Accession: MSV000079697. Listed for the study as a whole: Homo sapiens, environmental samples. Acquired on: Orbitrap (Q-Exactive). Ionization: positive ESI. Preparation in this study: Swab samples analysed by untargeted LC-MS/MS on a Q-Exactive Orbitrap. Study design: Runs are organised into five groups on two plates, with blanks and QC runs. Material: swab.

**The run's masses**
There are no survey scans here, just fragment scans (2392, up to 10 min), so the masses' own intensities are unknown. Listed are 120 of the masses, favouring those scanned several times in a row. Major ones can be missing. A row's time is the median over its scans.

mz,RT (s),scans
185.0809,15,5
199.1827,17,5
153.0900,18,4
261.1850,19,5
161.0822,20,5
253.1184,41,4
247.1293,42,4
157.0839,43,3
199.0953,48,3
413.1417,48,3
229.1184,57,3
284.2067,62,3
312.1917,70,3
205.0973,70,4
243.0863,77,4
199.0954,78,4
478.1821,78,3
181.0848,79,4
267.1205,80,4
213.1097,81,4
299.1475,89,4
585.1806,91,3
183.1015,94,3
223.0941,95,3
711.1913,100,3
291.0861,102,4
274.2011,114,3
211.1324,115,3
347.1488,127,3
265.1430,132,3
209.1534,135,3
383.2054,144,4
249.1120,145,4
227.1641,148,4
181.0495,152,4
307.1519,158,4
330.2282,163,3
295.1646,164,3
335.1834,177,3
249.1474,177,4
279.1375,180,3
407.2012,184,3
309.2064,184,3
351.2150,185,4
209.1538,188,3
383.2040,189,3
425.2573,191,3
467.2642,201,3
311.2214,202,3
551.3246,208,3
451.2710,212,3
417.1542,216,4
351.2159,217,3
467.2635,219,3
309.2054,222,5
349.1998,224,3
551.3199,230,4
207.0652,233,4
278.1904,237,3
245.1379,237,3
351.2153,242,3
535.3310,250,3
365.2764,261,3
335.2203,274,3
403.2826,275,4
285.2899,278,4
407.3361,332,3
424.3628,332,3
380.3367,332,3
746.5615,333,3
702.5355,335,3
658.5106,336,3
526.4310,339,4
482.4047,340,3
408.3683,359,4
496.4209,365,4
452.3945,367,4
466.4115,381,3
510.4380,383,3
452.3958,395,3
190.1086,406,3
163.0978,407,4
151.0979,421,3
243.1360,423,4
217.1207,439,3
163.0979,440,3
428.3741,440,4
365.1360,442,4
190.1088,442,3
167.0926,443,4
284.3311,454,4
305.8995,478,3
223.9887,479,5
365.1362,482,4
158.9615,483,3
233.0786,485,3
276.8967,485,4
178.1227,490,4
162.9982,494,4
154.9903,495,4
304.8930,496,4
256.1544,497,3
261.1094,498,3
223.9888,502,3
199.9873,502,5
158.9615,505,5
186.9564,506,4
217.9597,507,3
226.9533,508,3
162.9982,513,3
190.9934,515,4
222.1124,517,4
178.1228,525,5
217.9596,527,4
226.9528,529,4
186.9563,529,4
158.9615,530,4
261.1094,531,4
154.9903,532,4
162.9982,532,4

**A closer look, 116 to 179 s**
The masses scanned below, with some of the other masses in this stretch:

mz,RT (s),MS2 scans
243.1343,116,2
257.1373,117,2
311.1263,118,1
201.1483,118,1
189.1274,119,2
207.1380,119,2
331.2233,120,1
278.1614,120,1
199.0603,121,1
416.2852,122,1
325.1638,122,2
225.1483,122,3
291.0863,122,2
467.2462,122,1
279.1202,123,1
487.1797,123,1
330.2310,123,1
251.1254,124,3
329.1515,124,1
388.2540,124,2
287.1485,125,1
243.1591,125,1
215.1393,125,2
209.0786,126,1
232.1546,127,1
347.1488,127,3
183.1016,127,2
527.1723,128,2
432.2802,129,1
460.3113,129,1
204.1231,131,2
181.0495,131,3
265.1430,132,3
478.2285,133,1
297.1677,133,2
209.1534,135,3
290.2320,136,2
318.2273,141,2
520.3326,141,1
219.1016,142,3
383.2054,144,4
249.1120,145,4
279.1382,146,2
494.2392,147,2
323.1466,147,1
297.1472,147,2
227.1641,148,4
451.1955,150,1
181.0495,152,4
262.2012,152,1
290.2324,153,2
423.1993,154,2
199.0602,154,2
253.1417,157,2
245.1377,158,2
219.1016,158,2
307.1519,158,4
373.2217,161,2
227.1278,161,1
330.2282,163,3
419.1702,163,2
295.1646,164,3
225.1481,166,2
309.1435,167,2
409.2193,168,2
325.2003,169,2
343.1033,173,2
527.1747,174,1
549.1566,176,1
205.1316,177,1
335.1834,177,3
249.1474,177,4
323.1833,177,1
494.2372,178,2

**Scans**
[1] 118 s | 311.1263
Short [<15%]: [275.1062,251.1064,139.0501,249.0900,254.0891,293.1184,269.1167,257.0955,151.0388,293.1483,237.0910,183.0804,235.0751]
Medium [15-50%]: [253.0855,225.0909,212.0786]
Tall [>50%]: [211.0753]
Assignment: Ranked ion formulas (unconfirmed): C19H19O4+ 0.64; C11H23N2O6S+ 0.13; C14H20ClN4O2+ 0.08. Under C19H19O4+: assigned product ions: 293.1184 C19H17O3+, 275.1062 C19H15O2+, 269.1167 C17H17O3+, 257.0955 C19H13O+, 253.0855 C16H13O3+, 251.1064 C17H15O2+, 249.0900 C17H13O2+, 225.0909 C15H13O2+, 211.0753 C14H11O2+.

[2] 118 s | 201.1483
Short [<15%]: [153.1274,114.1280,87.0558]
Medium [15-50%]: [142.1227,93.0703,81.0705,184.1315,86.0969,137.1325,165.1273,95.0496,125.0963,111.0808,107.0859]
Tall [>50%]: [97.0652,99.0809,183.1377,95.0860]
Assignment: Neutral losses: H2O to 183.1377, 2 H2O to 165.1273, CH2O2 + H2O to 137.1325. Low-mass fragments fit 153.1274 C10H17O+, 142.1227 C8H16NO+, 137.1325 C10H17+, 125.0963 C8H13O+, 111.0808 C7H11O+, 99.0809 C6H11O+, 97.0652 C6H9O+, 95.0860 C7H11+, 81.0705 C6H9+.

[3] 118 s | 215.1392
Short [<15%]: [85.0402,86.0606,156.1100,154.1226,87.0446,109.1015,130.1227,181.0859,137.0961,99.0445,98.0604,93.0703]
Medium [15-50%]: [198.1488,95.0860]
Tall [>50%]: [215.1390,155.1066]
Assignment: [M+H]+ of C10H18N2O3; a weak lead is Dethiobiotin, CC1NC(=O)NC1CCCCCC(=O)O or something close to it.
Assigned peaks: 85.0402 = C3H5N2O+ loss of C7H14O2; 86.0606 = C4H8NO+ loss of C6H11NO2; 87.0446 = C4H7O2+ loss of C6H12N2O; 95.0860 = C7H11+ loss of C3H8N2O3; 109.1015 = C8H13+ loss of C2H6N2O3; 130.1227 = C7H16NO+ loss of C3H3NO2; 154.1226 = C9H16NO+ loss of CH3NO2; 155.1066 = C9H15O2+ loss of CH4N2O; 215.1390 = C10H19N2O3+ precursor
Possible structures for C10H18N2O3 [M+H]+ (probability): Dethiobiotin, CC1NC(=O)NC1CCCCCC(=O)O (0.31); other (0.69)

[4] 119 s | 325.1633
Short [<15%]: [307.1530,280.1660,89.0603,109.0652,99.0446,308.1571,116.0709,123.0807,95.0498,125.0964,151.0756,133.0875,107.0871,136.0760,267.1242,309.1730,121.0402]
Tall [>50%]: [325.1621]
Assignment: Neutral losses: H2O to 307.1530. Low-mass fragments fit 136.0760 C8H10NO+, 125.0964 C8H13O+, 123.0807 C8H11O+, 116.0709 C5H10NO2+, 109.0652 C7H9O+, 99.0446 C5H7O2+, 95.0498 C6H7O+, 89.0603 C4H9O2+. Possible markers: 89.0603 (polyethylene glycol unit). Ranked ion formulas (unconfirmed): C11H26N4O5P+ 0.15.

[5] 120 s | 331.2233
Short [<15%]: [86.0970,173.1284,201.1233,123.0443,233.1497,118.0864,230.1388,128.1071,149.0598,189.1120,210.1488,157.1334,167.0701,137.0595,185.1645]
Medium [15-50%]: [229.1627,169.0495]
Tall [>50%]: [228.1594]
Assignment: Ion formula probably C16H31N2O5+. This spectrum alone may not be enough to confirm it.
Assigned peaks: 86.0970 = C5H12N+; 118.0864 = C5H12NO2+; 123.0443 = C7H7O2+; 128.1071 = C7H14NO+; 149.0598 = C9H9O2+; 169.0495 = C8H9O4+; 173.1284 = C8H17N2O2+ loss of C8H14O3; 189.1120 = C9H17O4+ loss of C7H14N2O; 201.1233 = C9H17N2O3+ loss of C7H14O2; 210.1488 = C12H20NO2+ loss of C4H11NO3; 228.1594 = C12H22NO3+ loss of C4H9NO2; 230.1388 = C11H20NO4+ loss of C5H11NO; 233.1497 = C10H21N2O4+ loss of C6H10O
Possible structures for C16H30N2O5 [M+H]+ (probability): NC(CCCCNC(=O)CCCCCCCCC(=O)O)C(=O)O (in silico) (0.07); NCCCCC(NC(=O)CCCCCCCCC(=O)O)C(=O)O (in silico) (0.05); other (0.88)

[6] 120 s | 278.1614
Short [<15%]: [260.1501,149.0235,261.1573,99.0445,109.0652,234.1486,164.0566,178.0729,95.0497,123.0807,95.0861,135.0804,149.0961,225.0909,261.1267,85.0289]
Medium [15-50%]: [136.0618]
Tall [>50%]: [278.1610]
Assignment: Neutral losses: H2O to 260.1501. Ranked ion formulas (unconfirmed): C13H20N5O2+ 0.86. The first would be C13H19N5O2 as [M+H]+. Under C13H20N5O2+: fragment formulas: 260.1501 C13H18N5O+, 178.0729 C7H8N5O+, 164.0566 C6H6N5O+, 149.0961 C10H13O+, 136.0618 C5H6N5+, 135.0804 C9H11O+, 123.0807 C8H11O+, 109.0652 C7H9O+, 99.0445 C5H7O2+, 95.0861 C7H11+, 95.0497 C6H7O+, 85.0289 C4H5O2+.

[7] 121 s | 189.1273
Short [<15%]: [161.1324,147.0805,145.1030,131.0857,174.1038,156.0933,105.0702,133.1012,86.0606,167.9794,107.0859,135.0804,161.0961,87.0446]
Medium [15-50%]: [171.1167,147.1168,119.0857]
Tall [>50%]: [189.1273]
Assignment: Neutral losses: H2O to 171.1167, CO to 161.1324, C2H2O to 147.1168, C3H6 to 147.0805. Low-mass fragments fit 171.1167 C13H15+, 161.1324 C12H17+, 147.1168 C11H15+, 135.0804 C9H11O+, 133.1012 C10H13+, 131.0857 C10H11+, 119.0857 C9H11+, 107.0859 C8H11+, 105.0702 C8H9+.

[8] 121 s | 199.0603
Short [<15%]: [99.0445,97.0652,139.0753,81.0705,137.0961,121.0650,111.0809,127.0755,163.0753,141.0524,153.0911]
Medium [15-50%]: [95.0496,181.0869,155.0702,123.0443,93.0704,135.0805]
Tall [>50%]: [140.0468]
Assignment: [M+H]+ of C9H10O5; a weak lead is Syringic acid, COc1cc(C(=O)O)cc(OC)c1O or something close to it. Likely class: Benzene and substituted derivatives.
Assigned peaks: 81.0705 = C6H9+ loss of C3H2O5; 93.0704 = C7H9+ loss of C2H2O5; 95.0496 = C6H7O+ loss of C3H4O4; 97.0652 = C6H9O+ loss of C3H2O4; 99.0445 = C5H7O2+ loss of C4H4O3; 111.0809 = C7H11O+ loss of C2O4; 121.0650 = C8H9O+ loss of CH2O4; 123.0443 = C7H7O2+ loss of C2H4O3; 127.0755 = C7H11O2+ loss of C2O3; 140.0468 = C7H8O3+•; 155.0702 = C8H11O3+ loss of CO2
Possible structures for C9H10O5 [M+H]+ (probability): Syringic acid, COc1cc(C(=O)O)cc(OC)c1O (0.32); 3-Hydroxy-4,5-dimethoxybenzoic acid, COc1cc(C(=O)O)cc(O)c1OC (0.16); other (0.52)

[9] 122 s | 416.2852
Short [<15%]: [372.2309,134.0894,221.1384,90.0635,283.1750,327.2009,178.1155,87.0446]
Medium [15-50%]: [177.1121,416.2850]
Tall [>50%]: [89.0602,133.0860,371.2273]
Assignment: Ion C18H42NO9+, likely [M+NH4]+ of C18H38O9; structure open. Likely class: Organooxygen compounds.
Assigned peaks: 89.0602 = C4H9O2+; 133.0860 = C6H13O3+; 177.1121 = C8H17O4+; 221.1384 = C10H21O5+; 283.1750 = C12H27O7+ loss of C6H15NO2; 327.2009 = C14H31O8+ loss of C4H11NO; 371.2273 = C16H35O9+ loss of C2H7N; 416.2850 = C18H42NO9+ precursor
Possible structures for C18H38O9 [M+NH4]+ (probability): 3,6,9,12,15,18,21,24-octaoxahexacosan-1-ol, CCOCCOCCOCCOCCOCCOCCOCCOCCO (0.41); other (0.59)

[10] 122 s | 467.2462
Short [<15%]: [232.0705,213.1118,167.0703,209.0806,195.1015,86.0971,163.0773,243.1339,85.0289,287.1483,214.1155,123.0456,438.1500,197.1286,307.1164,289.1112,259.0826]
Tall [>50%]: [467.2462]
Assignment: Low-mass fragments fit 86.0971 C5H12N+, 85.0289 C4H5O2+. Possible markers: 86.0971 (leucine or isoleucine immonium).

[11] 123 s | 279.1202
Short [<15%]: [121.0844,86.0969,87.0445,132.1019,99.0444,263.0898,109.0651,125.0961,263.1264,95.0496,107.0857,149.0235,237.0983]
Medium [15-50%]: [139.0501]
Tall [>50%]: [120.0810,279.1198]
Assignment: Low-mass fragments fit 120.0810 C8H10N+, 87.0445 C4H7O2+, 86.0969 C5H12N+. Possible markers: 120.0810 (phenylalanine immonium).

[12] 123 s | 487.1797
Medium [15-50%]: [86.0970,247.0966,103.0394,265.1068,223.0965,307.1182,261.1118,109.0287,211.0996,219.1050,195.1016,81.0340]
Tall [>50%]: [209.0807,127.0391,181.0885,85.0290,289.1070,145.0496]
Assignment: Neutral losses: C6H12O6 to 307.1182. Low-mass fragments fit 127.0391 C6H7O3+, 109.0287 C6H5O2+, 103.0394 C4H7O3+, 86.0970 C5H12N+, 85.0290 C4H5O2+, 81.0340 C5H5O+. Possible markers: 86.0970 (leucine or isoleucine immonium).

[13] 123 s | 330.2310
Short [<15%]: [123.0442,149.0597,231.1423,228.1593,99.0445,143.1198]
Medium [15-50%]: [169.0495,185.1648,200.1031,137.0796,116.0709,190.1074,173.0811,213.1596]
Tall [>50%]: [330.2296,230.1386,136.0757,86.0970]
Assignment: Low-mass fragments fit 123.0442 C7H7O2+, 116.0709 C5H10NO2+, 99.0445 C5H7O2+, 86.0970 C5H12N+. Possible markers: 86.0970 (leucine or isoleucine immonium).

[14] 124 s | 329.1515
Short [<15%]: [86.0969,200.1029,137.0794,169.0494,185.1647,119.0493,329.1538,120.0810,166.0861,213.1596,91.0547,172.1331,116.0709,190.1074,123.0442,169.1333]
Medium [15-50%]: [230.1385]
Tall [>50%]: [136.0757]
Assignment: Low-mass fragments fit 136.0757 C8H10NO+, 120.0810 C8H10N+, 86.0969 C5H12N+. Possible markers: 136.0757 (tyrosine immonium).

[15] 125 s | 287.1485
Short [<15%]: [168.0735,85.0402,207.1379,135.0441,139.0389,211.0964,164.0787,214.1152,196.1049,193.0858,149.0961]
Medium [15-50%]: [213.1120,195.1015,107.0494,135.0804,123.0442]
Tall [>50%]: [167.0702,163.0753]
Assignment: Ion C14H23O6+, likely [M+H]+ of C14H22O6; structure open.
Assigned peaks: 107.0494 = C7H7O+ loss of C7H16O5; 123.0442 = C7H7O2+ loss of C7H16O4; 135.0441 = C8H7O2+; 135.0804 = C9H11O+ loss of C5H12O5; 139.0389 = C7H7O3+ loss of C7H16O3; 149.0961 = C10H13O+ loss of C4H10O5; 167.0702 = C9H11O3+ loss of C5H12O3; 193.0858 = C11H13O3+; 195.1015 = C11H15O3+ loss of C3H8O3; 207.1379 = C13H19O2+ loss of CH4O4; 211.0964 = C11H15O4+ loss of C3H8O2; 213.1120 = C11H17O4+ loss of C3H6O2
Possible structures for C14H22O6 [M+H]+ (probability): COc1cc(CCCO)cc(OC)c1OC(CO)CO (0.14); other (0.86)

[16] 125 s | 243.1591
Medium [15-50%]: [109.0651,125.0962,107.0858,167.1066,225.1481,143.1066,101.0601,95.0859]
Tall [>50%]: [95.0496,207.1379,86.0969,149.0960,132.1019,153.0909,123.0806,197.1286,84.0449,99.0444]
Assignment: Neutral losses: H2O to 225.1481, 2 H2O to 207.1379. Low-mass fragments fit 143.1066 C8H15O2+, 125.0962 C8H13O+, 123.0806 C8H11O+, 109.0651 C7H9O+, 107.0858 C8H11+, 101.0601 C5H9O2+, 99.0444 C5H7O2+, 95.0859 C7H11+, 95.0496 C6H7O+, 86.0969 C5H12N+. Possible markers: 86.0969 (leucine or isoleucine immonium).

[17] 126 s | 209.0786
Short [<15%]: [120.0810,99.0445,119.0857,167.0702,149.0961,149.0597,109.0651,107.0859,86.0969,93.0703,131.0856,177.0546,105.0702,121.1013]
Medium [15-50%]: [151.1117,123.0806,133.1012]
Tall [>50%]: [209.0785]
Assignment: Low-mass fragments fit 123.0806 C8H11O+, 109.0651 C7H9O+, 107.0859 C8H11+, 99.0445 C5H7O2+, 93.0703 C7H9+.

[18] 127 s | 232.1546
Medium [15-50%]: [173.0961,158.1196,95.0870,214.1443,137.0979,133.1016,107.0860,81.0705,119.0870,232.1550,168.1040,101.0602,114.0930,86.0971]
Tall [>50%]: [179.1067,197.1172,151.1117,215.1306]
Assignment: The ion is C11H22NO4+.

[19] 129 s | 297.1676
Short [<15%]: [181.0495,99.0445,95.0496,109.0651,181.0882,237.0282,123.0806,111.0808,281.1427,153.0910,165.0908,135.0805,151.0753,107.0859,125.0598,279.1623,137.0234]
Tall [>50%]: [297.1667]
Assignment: Ion formula probably C14H26NaO5+.
Assigned peaks: 95.0496 = C6H7O+; 99.0445 = C5H7O2+ loss of C9H19NaO3; 107.0859 = C8H11+; 109.0651 = C7H9O+; 111.0808 = C7H11O+ loss of C7H15NaO4; 123.0806 = C8H11O+; 125.0598 = C7H9O2+; 135.0805 = C9H11O+; 151.0753 = C9H11O2+; 153.0910 = C9H13O2+; 297.1667 = C14H26NaO5+ precursor

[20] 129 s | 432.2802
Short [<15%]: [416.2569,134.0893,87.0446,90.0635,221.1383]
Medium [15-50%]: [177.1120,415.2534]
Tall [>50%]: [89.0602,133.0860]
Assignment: [M+NH4]+ of C18H38O10, probably Nonaethylene glycol, OCCOCCOCCOCCOCCOCCOCCOCCOCCO. Likely class: Organooxygen compounds.
Assigned peaks: 87.0446 = C4H7O2+; 89.0602 = C4H9O2+ (*CCOCCO); 133.0860 = C6H13O3+ (*CCOCCOCCO); 177.1120 = C8H17O4+ (*CCOCCOCCOCCO); 221.1383 = C10H21O5+ (*CCOCCOCCOCCOCCO); 415.2534 = C18H39O10+ loss of NH3
Possible structures for C18H38O10 [M+NH4]+ (probability): Nonaethylene glycol, OCCOCCOCCOCCOCCOCCOCCOCCOCCO (0.88); other (0.12)

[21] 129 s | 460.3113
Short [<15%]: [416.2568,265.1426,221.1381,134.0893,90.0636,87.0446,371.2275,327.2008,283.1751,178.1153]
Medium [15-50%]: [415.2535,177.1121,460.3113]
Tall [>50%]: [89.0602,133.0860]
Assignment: Tentatively PEG-10EO, CCOCCOCCOCCOCCOCCOCCOCCOCCOCCO (C20H42O10, [M+NH4]+). Likely class: Organooxygen compounds.
Assigned peaks: 87.0446 = C4H7O2+; 89.0602 = C4H9O2+; 133.0860 = C6H13O3+; 177.1121 = C8H17O4+; 221.1381 = C10H21O5+; 327.2008 = C14H31O8+ loss of C6H15NO2; 371.2275 = C16H35O9+ loss of C4H11NO; 415.2535 = C18H39O10+ loss of C2H7N; 460.3113 = C20H46NO10+ precursor
Possible structures for C20H42O10 [M+NH4]+ (probability): PEG-10EO, CCOCCOCCOCCOCCOCCOCCOCCOCCOCCO (0.55); other (0.45)

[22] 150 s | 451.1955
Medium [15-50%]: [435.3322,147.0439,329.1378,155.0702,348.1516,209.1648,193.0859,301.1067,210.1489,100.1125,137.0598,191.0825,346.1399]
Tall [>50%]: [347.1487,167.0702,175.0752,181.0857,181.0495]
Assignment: Low-mass fragments fit 100.1125 C6H14N+.

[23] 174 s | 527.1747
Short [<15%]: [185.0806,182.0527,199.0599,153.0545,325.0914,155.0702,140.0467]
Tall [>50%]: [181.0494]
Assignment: [M+H]+ of C24H30O13; a weak lead is COc1cc(C(=O)OCC2OC(Oc3cc(OC)c(OC)c(OC)c3)C(O)C(O)C2O)cc(OC)c1O or something close to it. Likely class: Tannins.
Assigned peaks: 153.0545 = C8H9O3+; 181.0494 = C9H9O4+; 185.0806 = C9H13O4+; 199.0599 = C9H11O5+; 325.0914 = C15H17O8+
Possible structures for C24H30O13 [M+H]+ (probability): COc1cc(C(=O)OCC2OC(Oc3cc(OC)c(OC)c(OC)c3)C(O)C(O)C2O)cc(OC)c1O (0.12); COc1cc(OC)c(OC2OC(COC(=O)c3cc(OC)c(O)c(OC)c3)C(O)C(O)C2O)c(OC)c1 (in silico) (0.04); other (0.84)

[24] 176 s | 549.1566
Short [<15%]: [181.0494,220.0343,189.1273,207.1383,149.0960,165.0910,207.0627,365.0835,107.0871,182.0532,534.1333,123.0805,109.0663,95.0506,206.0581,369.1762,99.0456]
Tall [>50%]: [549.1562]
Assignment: Elutes with scan 23, and the two masses fit one molecule, C24H30O13, as [M+H]+ there and [M+Na]+ here. [M+Na]+ of C24H30O13; a weak lead is COc1cc(C(=O)OCC2OC(Oc3cc(OC)c(OC)c(OC)c3)C(O)C(O)C2O)cc(OC)c1O or something close to it. Likely class: Tannins.
Assigned peaks: 123.0805 = C8H11O+; 149.0960 = C10H13O+; 165.0910 = C10H13O2+; 181.0494 = C9H9O4+; 189.1273 = C13H17O+; 207.0627 = C9H12NaO4+; 207.1383 = C13H19O2+; 220.0343 = C9H9NaO5+•; 365.0835 = C15H18NaO9+ loss of C9H12O4; 549.1562 = C24H30NaO13+ precursor
Possible structures for C24H30O13 [M+Na]+ (probability): COc1cc(C(=O)OCC2OC(Oc3cc(OC)c(OC)c(OC)c3)C(O)C(O)C2O)cc(OC)c1O (0.19); COc1cc(OC)c(OC2OC(COC(=O)c3cc(OC)c(O)c(OC)c3)C(O)C(O)C2O)c(OC)c1 (in silico) (0.03); other (0.78)

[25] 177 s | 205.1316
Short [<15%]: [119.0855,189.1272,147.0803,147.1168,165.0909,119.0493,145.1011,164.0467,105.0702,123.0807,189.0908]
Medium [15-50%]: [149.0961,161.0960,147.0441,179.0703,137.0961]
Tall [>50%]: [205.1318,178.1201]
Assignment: Ion formula probably C10H18N2NaO+.
Assigned peaks: 105.0702 = C8H9+; 119.0855 = C9H11+; 123.0807 = C8H11O+ loss of C2H7N2Na; 137.0961 = C9H13O+ loss of CH5N2Na; 149.0961 = C10H13O+; 178.1201 = C9H17NNaO+ loss of HCN; 205.1318 = C10H18N2NaO+ precursor

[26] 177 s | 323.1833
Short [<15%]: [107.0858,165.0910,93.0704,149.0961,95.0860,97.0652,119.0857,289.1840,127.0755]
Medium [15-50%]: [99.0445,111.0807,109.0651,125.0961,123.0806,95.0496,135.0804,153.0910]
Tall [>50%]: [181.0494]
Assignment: Low-mass fragments fit 149.0961 C10H13O+, 135.0804 C9H11O+, 127.0755 C7H11O2+, 125.0961 C8H13O+, 123.0806 C8H11O+, 119.0857 C9H11+, 111.0807 C7H11O+, 109.0651 C7H9O+, 107.0858 C8H11+, 99.0445 C5H7O2+, 97.0652 C6H9O+, 95.0860 C7H11+, 95.0496 C6H7O+, 93.0704 C7H9+.

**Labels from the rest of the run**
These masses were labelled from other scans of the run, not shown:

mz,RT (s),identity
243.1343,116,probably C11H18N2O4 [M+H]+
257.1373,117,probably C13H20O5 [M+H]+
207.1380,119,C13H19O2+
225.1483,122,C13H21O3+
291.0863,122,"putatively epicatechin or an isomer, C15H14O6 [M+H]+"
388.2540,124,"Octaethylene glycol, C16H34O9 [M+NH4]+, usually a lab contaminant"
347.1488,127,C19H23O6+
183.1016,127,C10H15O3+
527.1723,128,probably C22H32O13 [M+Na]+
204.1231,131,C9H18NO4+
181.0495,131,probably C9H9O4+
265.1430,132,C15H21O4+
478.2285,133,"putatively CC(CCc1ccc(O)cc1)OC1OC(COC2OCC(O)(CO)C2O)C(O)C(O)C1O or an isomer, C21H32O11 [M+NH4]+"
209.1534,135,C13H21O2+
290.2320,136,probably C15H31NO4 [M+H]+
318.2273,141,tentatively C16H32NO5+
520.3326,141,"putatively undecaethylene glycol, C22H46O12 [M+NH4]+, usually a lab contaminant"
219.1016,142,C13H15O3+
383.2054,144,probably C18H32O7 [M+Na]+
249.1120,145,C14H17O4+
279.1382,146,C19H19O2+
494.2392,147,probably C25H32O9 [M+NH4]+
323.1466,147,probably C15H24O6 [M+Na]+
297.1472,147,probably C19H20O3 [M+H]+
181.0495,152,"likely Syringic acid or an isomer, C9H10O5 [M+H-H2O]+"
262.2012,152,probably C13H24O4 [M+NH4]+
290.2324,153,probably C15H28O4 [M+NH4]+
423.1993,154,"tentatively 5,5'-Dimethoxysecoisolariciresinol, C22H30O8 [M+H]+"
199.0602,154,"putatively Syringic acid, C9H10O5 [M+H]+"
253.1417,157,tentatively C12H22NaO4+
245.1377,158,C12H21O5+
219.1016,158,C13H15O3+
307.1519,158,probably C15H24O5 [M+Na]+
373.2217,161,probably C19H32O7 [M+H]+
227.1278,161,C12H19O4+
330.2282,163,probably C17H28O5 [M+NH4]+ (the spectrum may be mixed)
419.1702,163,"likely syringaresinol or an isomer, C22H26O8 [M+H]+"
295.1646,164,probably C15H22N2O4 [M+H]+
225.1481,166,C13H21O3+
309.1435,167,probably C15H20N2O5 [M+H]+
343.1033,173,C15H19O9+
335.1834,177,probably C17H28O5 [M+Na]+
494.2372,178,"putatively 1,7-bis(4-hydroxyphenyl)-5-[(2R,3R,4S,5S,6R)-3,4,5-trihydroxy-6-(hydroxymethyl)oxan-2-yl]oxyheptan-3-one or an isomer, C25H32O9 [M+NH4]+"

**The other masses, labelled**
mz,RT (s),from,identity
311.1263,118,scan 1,no label
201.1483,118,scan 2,no label
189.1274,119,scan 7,no label
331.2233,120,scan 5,tentatively C16H31N2O5+
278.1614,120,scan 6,no label
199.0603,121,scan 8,"tentatively Syringic acid or an isomer, C9H10O5 [M+H]+"
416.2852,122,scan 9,"probably C18H38O9 [M+NH4]+, in a PEG-type series, so probably a contaminant"
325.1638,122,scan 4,no label
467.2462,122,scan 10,no label
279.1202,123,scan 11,no label
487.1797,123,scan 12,no label
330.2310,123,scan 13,no label
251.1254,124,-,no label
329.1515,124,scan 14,no label
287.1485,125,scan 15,probably C14H22O6 [M+H]+
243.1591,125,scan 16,no label
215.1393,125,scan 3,"tentatively Dethiobiotin or an isomer, C10H18N2O3 [M+H]+"
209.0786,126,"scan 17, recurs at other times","no label (perhaps background, or a peak's tail)"
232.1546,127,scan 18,probably C11H22NO4+
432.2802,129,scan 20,"likely Nonaethylene glycol, C18H38O10 [M+NH4]+, usually a lab contaminant"
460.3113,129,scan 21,"tentatively PEG-10EO, C20H42O10 [M+NH4]+, usually a lab contaminant"
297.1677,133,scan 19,tentatively C14H26NaO5+
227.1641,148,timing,probably [M+H-H2O]+ of the molecule that gives 262.2012 (C13H24O4)
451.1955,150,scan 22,no label
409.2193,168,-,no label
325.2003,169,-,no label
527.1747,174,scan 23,"tentatively COc1cc(C(=O)OCC2OC(Oc3cc(OC)c(OC)c(OC)c3)C(O)C(O)C2O)cc(OC)c1O or an isomer, C24H30O13 [M+H]+"
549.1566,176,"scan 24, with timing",probably [M+Na]+ of the molecule that gives 527.1747 (C24H30O13)
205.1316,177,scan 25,tentatively C10H18N2NaO+
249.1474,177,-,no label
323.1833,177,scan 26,no label

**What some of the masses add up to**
- At 152 s, 2 masses probably come from one molecule, C13H24O4: 262.2012 [M+NH4]+ and 227.1641 [M+H-H2O]+.
- At 174 s, 2 masses probably come from one molecule, tentatively COc1cc(C(=O)OCC2OC(Oc3cc(OC)c(OC)c(OC)c3)C(O)C(O)C2O)cc(OC)c1O or an isomer (C24H30O13): 527.1747 [M+H]+ and 549.1566 [M+Na]+.